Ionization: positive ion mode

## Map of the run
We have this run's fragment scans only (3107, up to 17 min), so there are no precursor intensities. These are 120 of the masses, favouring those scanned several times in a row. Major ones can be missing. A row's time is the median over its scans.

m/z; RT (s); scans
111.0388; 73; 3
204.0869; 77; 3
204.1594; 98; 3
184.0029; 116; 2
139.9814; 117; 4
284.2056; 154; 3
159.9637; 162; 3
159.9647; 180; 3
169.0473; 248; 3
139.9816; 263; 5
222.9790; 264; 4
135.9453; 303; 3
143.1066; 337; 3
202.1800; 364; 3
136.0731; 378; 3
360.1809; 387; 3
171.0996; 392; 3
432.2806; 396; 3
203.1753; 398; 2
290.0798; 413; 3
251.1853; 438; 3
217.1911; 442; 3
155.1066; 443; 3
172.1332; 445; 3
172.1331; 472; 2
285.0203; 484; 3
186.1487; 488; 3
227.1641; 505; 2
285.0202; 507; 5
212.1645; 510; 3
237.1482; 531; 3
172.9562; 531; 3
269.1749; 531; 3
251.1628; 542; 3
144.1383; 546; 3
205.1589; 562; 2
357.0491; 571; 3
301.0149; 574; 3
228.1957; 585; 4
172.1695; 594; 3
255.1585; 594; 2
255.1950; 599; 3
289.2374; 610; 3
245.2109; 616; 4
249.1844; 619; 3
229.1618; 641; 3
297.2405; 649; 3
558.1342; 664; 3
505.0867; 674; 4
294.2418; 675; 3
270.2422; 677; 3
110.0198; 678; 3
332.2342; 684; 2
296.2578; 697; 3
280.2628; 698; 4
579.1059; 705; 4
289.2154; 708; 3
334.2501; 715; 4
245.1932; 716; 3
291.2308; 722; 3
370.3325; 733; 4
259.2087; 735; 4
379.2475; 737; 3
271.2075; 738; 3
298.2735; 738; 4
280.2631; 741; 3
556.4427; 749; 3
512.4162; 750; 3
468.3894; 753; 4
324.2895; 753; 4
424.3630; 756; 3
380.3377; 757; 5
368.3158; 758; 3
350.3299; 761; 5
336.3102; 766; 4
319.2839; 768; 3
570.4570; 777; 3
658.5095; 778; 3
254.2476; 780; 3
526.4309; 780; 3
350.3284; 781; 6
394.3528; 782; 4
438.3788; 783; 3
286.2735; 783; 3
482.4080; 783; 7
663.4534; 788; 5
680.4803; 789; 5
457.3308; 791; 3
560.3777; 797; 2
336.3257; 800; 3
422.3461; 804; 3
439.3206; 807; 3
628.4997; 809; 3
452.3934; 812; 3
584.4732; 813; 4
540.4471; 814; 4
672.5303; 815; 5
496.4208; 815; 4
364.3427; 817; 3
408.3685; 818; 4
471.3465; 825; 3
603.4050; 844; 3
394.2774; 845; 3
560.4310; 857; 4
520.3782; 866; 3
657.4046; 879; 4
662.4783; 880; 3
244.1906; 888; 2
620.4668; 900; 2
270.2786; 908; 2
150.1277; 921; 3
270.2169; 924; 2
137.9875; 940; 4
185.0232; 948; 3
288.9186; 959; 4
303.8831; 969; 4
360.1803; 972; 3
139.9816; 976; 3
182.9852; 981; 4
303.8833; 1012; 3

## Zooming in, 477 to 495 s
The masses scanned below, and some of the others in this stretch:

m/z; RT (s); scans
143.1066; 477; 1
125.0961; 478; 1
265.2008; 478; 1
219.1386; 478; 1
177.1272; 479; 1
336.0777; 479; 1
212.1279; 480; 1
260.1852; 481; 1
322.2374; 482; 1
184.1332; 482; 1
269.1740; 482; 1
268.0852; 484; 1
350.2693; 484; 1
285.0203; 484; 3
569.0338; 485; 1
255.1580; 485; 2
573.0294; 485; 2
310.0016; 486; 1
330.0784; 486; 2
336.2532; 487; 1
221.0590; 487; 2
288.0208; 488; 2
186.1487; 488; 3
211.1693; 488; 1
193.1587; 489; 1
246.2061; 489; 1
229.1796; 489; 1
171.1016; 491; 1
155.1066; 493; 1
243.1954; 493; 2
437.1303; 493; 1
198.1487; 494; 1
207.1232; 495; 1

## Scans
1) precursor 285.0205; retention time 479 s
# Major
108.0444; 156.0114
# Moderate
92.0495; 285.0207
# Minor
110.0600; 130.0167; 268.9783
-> [M+H]+ of Sulfachloropyridazine (C10H9ClN4O2S); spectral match. Nc1ccc(S(=O)(=O)Nc2ccc(Cl)nn2)cc1. (Benzene and substituted derivatives).
Fragment ions: 285.0207: C10H10ClN4O2S+ precursor; 156.0114: C6H6NO2S+ (*S(=O)(=O)c1ccc(N)cc1); 130.0167: C4H5ClN3+ (*Nc1ccc(Cl)nn1); 110.0600: C6H8NO+; 108.0444: C6H6NO+; 92.0495: C6H6N+ (*c1ccc(N)cc1)

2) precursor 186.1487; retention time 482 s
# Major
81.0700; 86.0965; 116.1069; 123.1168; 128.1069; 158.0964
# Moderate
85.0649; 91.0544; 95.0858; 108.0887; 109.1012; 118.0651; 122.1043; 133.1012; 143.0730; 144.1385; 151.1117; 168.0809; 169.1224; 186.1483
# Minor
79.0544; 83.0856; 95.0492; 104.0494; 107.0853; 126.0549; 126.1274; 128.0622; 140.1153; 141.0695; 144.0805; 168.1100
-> Composition C10H20NO2+; not identified further. May be an in-source fragment. (p = 1.00).
Fragment ions: 186.1483: C10H20NO2+ precursor; 169.1224: C10H17O2+ (NH3 lost); 151.1117: C10H15O+ (H2O + NH3 lost); 144.1385: C8H18NO+ (C2H2O lost); 133.1012: C10H13+ (2 H2O + NH3 lost); 128.1069: C7H14NO+ (C3H6O lost); 123.1168: C9H15+ (CH5NO2 lost); 116.1069: C6H14NO+ (C4H6O lost); 109.1012: C8H13+ (C2H7NO2 lost); 107.0853: C8H11+; 95.0858: C7H11+ (C3H9NO2 lost); 91.0544: C7H7+; 86.0965: C5H12N+; 85.0649: C5H9O+; 81.0700: C6H9+

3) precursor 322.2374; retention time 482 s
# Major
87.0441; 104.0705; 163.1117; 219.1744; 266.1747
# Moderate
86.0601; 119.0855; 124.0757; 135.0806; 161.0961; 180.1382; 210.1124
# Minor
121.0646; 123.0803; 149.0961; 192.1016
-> Likely formula C19H31NO3 ([M+H]+, ion C19H32NO3+). (p = 0.99).
Fragment ions: 266.1747: C15H24NO3+ (C4H8 lost); 219.1744: C15H23O+; 210.1124: C11H16NO3+; 192.1016: C11H14NO2+; 180.1382: C11H18NO+; 163.1117: C11H15O+; 161.0961: C11H13O+; 135.0806: C9H11O+; 124.0757: C7H10NO+; 123.0803: C8H11O+; 119.0855: C9H11+; 104.0705: C4H10NO2+; 87.0441: C4H7O2+; 86.0601: C4H8NO+

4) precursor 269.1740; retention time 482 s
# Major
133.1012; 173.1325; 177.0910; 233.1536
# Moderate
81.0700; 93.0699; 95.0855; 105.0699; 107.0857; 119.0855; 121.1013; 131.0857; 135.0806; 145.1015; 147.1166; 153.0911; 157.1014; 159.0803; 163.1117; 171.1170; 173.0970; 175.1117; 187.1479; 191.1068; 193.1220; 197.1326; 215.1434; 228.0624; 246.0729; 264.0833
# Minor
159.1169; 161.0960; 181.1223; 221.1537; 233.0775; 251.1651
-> Likely formula C15H24O4 ([M+H]+, ion C15H25O4+). (p = 0.94).
Fragment ions: 251.1651: C15H23O3+ (H2O lost); 233.1536: C15H21O2+ (2 H2O lost); 221.1537: C14H21O2+ (CH4O2 lost); 215.1434: C15H19O+ (3 H2O lost); 197.1326: C15H17+; 193.1220: C12H17O2+ (C3H8O2 lost); 191.1068: C12H15O2+; 187.1479: C14H19+; 181.1223: C11H17O2+ (C4H8O2 lost); 175.1117: C12H15O+; 173.1325: C13H17+; 173.0970: C12H13O+; 171.1170: C13H15+; 163.1117: C11H15O+; 159.1169: C12H15+; 157.1014: C12H13+; 153.0911: C9H13O2+; 147.1166: C11H15+; 145.1015: C11H13+; 135.0806: C9H11O+; 133.1012: C10H13+; 131.0857: C10H11+; 121.1013: C9H13+; 119.0855: C9H11+; 107.0857: C8H11+; 105.0699: C8H9+; 95.0855: C7H11+; 93.0699: C7H9+; 81.0700: C6H9+

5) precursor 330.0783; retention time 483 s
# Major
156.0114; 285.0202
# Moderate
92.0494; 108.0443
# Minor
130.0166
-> Mass differences fit C2H7N to 285.0202. By mass alone: 92.0494 C6H6N+. Formula candidates: C9H20N3O6S2+ 0.35.

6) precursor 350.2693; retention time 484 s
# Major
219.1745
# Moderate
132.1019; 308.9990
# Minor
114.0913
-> Likely formula C21H35NO3 ([M+H]+, ion C21H36NO3+). (p = 0.99). Class: Benzene and substituted derivatives.
Fragment ions: 219.1745: C15H23O+; 132.1019: C6H14NO2+

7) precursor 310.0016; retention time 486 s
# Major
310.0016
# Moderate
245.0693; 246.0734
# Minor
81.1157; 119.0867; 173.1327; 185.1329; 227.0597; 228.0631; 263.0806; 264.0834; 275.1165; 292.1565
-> Best ion formula, uncertain: C10H10ClN3NaO3S+. This ion alone may not settle the call.

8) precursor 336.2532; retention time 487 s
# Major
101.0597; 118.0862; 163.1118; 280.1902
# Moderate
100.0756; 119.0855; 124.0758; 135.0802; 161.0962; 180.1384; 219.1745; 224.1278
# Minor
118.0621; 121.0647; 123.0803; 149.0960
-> Composition C20H34NO3+; not identified further. (p = 1.00).
Fragment ions: 280.1902: C16H26NO3+ (C4H8 lost); 224.1278: C12H18NO3+; 219.1745: C15H23O+; 180.1384: C11H18NO+; 163.1118: C11H15O+; 161.0962: C11H13O+; 135.0802: C9H11O+; 124.0758: C7H10NO+; 119.0855: C9H11+; 118.0862: C5H12NO2+; 101.0597: C5H9O2+; 100.0756: C5H10NO+

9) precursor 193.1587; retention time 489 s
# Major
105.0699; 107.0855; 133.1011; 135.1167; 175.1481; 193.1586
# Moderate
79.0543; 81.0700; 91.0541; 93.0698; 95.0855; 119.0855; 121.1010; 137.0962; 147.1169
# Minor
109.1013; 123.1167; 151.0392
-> Composition C13H21O+; not identified further. (p = 1.00).
Fragment ions: 193.1586: C13H21O+ precursor; 175.1481: C13H19+ (H2O lost); 147.1169: C11H15+ (C2H6O lost); 137.0962: C9H13O+ (C4H8 lost); 135.1167: C10H15+ (C3H6O lost); 133.1011: C10H13+ (C3H8O lost); 121.1010: C9H13+ (C4H8O lost); 119.0855: C9H11+ (C4H10O lost); 107.0855: C8H11+ (C5H10O lost); 105.0699: C8H9+ (C5H12O lost); 95.0855: C7H11+ (C6H10O lost); 93.0698: C7H9+; 91.0541: C7H7+; 81.0700: C6H9+; 79.0543: C6H7+

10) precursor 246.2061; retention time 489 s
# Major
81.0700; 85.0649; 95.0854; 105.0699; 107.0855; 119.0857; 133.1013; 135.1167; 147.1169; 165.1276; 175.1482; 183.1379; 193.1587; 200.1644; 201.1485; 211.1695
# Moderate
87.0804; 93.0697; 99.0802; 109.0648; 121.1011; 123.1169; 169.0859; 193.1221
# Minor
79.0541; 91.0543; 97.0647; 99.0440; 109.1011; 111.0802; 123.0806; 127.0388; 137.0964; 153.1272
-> Composition C13H28NO3+; not identified further. (p = 1.00).
Fragment ions: 211.1695: C13H23O2+ (H2O + NH3 lost); 201.1485: C11H21O3+ (C2H7N lost); 200.1644: C11H22NO2+ (C2H6O lost); 193.1587: C13H21O+ (2 H2O + NH3 lost); 183.1379: C11H19O2+; 175.1482: C13H19+; 165.1276: C11H17O+; 147.1169: C11H15+; 135.1167: C10H15+; 133.1013: C10H13+; 123.1169: C9H15+; 123.0806: C8H11O+; 121.1011: C9H13+; 119.0857: C9H11+; 109.1011: C8H13+; 109.0648: C7H9O+; 107.0855: C8H11+; 105.0699: C8H9+; 99.0802: C6H11O+; 97.0647: C6H9O+; 95.0854: C7H11+; 93.0697: C7H9+; 87.0804: C5H11O+; 85.0649: C5H9O+; 81.0700: C6H9+; 79.0541: C6H7+

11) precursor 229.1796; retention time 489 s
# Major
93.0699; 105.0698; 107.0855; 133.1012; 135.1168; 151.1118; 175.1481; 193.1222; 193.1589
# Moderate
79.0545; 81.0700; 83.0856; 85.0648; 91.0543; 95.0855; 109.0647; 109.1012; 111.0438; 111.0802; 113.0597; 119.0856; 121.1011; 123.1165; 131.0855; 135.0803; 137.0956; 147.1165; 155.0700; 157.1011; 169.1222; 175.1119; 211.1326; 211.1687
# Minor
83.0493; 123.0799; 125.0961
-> Likely formula C13H24O3 ([M+H]+, ion C13H25O3+). (p = 0.95).
Fragment ions: 211.1687: C13H23O2+ (H2O lost); 193.1589: C13H21O+ (2 H2O lost); 175.1481: C13H19+ (3 H2O lost); 169.1222: C10H17O2+ (C3H8O lost); 151.1118: C10H15O+; 147.1165: C11H15+; 135.1168: C10H15+; 133.1012: C10H13+; 131.0855: C10H11+; 125.0961: C8H13O+; 123.1165: C9H15+; 123.0799: C8H11O+; 121.1011: C9H13+; 119.0856: C9H11+; 113.0597: C6H9O2+; 111.0802: C7H11O+; 111.0438: C6H7O2+; 109.1012: C8H13+; 109.0647: C7H9O+; 107.0855: C8H11+; 105.0698: C8H9+; 95.0855: C7H11+; 93.0699: C7H9+; 91.0543: C7H7+; 85.0648: C5H9O+; 83.0856: C6H11+; 83.0493: C5H7O+; 81.0700: C6H9+; 79.0545: C6H7+

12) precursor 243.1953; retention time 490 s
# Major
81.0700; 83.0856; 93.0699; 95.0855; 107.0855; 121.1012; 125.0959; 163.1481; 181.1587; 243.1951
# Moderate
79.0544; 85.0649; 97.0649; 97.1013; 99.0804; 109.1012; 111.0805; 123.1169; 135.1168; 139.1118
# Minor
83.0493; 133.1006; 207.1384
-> Composition C14H27O3+; not identified further. (p = 0.99).
Fragment ions: 243.1951: C14H27O3+ precursor; 181.1587: C12H21O+ (C2H6O2 lost); 163.1481: C12H19+; 139.1118: C9H15O+; 125.0959: C8H13O+; 123.1169: C9H15+; 121.1012: C9H13+; 111.0805: C7H11O+; 109.1012: C8H13+; 107.0855: C8H11+; 99.0804: C6H11O+; 97.1013: C7H13+; 97.0649: C6H9O+; 95.0855: C7H11+; 93.0699: C7H9+; 85.0649: C5H9O+; 83.0856: C6H11+; 83.0493: C5H7O+; 81.0700: C6H9+; 79.0544: C6H7+

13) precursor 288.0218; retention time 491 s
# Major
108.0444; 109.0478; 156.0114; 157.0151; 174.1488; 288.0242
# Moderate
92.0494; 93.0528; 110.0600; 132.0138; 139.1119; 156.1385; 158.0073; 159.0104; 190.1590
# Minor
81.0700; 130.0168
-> [M+H]+ of C10H10ClN3O3S, probably Cc1onc(NS(=O)(=O)c2ccc(N)cc2)c1Cl. (p = 0.71).
Chance of each structure for C10H10ClN3O3S [M+H]+: 0.71 Cc1onc(NS(=O)(=O)c2ccc(N)cc2)c1Cl; 0.29 other
Fragment ions: 159.0104: C6H7O3S+; 156.0114: C6H6NO2S+ (*S(=O)(=O)c1ccc(N)cc1); 110.0600: C6H8NO+; 108.0444: C6H6NO+; 92.0494: C6H6N+ (*c1ccc(N)cc1)

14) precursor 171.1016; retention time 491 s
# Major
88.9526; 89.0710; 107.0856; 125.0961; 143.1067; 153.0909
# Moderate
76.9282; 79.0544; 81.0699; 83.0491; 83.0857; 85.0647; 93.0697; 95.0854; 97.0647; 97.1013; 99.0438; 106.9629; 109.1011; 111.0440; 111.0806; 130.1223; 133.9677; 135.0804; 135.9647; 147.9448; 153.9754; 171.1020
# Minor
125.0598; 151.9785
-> Likely formula C9H14O3 ([M+H]+, ion C9H15O3+). (p = 0.85).
Chance of each structure for C9H14O3 [M+H]+: 0.11 3-butyl-5-hydroxy-5-methylfuran-2-one, CCCCC1=CC(C)(O)OC1=O; 0.04 4-butyl-3-hydroxy-2-methyl-2H-furan-5-one, CCCCC1=C(O)C(C)OC1=O; 0.04 5-pentanoyloxolan-2-one, CCCCC(=O)C1CCC(=O)O1; 0.81 other
Fragment ions: 171.1020: C9H15O3+ precursor; 153.0909: C9H13O2+ (H2O lost); 143.1067: C8H15O2+ (CO lost); 135.0804: C9H11O+ (2 H2O lost); 125.0961: C8H13O+ (CH2O2 lost); 111.0806: C7H11O+ (C2H4O2 lost); 111.0440: C6H7O2+ (C3H8O lost); 109.1011: C8H13+ (CH2O3 lost); 107.0856: C8H11+ (CH2O2 + H2O lost); 99.0438: C5H7O2+ (C4H8O lost); 97.1013: C7H13+ (C2H2O3 lost); 97.0647: C6H9O+ (C3H6O2 lost); 95.0854: C7H11+ (C2H4O3 lost); 93.0697: C7H9+ (C2H6O3 lost); 85.0647: C5H9O+ (C4H6O2 lost); 83.0857: C6H11+ (C3H4O3 lost); 83.0491: C5H7O+ (C4H8O2 lost); 81.0699: C6H9+ (C3H6O3 lost); 79.0544: C6H7+ (C3H8O3 lost)

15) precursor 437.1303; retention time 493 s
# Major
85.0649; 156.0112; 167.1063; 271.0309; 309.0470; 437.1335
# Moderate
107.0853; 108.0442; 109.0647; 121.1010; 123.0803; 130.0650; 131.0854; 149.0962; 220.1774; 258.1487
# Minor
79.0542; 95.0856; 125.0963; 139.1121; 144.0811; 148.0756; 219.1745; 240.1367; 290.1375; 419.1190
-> By mass alone: 149.0962 C10H13O+, 131.0854 C10H11+, 130.0650 C9H8N+, 121.1010 C9H13+, 107.0853 C8H11+, 85.0649 C5H9O+. Often a marker: 130.0650 (indole methylene); isomers are possible. Formula candidates: C19H25N4O4S2+ 0.15.

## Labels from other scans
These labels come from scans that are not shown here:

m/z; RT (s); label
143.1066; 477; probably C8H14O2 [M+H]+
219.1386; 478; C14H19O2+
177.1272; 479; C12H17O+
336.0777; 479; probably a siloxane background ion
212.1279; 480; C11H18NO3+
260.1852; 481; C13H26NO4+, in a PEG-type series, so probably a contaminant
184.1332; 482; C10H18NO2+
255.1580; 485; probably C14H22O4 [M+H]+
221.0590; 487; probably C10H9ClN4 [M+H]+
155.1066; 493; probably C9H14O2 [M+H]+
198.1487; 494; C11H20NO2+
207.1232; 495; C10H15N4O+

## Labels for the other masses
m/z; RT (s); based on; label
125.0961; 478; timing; probably [M+H-H2O]+ of the molecule that gives 143.1066 (C8H14O2)
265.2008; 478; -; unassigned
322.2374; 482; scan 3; probably C19H31NO3 [M+H]+
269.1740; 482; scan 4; probably C15H24O4 [M+H]+
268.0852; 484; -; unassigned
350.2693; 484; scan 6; probably C21H35NO3 [M+H]+
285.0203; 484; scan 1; putatively Sulfachloropyridazine, C10H9ClN4O2S [M+H]+, often an added standard
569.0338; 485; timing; probably [2M+H]+ of the molecule that gives 285.0203 (putatively Sulfachloropyridazine), often an added standard
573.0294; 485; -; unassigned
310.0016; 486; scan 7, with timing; probably [M+Na]+ of the molecule that gives 288.0208 (likely Cc1onc(NS(=O)(=O)c2ccc(N)cc2)c1Cl), often an added standard
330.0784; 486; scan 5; unassigned
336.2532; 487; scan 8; C20H34NO3+
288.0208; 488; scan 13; likely Cc1onc(NS(=O)(=O)c2ccc(N)cc2)c1Cl, C10H10ClN3O3S [M+H]+, often an added standard
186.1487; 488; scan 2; C10H20NO2+
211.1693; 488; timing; probably [M+H-H2O]+ of the molecule that gives 229.1796 (C13H24O3)
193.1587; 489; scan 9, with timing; probably [M+H-2H2O]+ of the molecule that gives 229.1796 (C13H24O3)
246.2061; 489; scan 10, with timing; probably [M+NH4]+ of the molecule that gives 229.1796 (C13H24O3)
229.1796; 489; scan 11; probably C13H24O3 [M+H]+
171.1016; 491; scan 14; probably C9H14O3 [M+H]+
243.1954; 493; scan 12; C14H27O3+
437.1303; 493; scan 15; unassigned

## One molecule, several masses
- At 477 s, 2 masses probably come from one molecule, C8H14O2: 143.1066 [M+H]+ and 125.0961 [M+H-H2O]+.
- At 484 s, 2 masses probably come from one molecule, putatively Sulfachloropyridazine (C10H9ClN4O2S), often an added standard: 285.0203 [M+H]+ and 569.0338 [2M+H]+.
- At 488 s, 2 masses probably come from one molecule, likely Cc1onc(NS(=O)(=O)c2ccc(N)cc2)c1Cl (C10H10ClN3O3S), often an added standard: 288.0208 [M+H]+ and 310.0016 [M+Na]+.
- At 489 s, 4 masses probably come from one molecule, C13H24O3: 229.1796 [M+H]+, 246.2061 [M+NH4]+, 211.1693 [M+H-H2O]+ and 193.1587 [M+H-2H2O]+.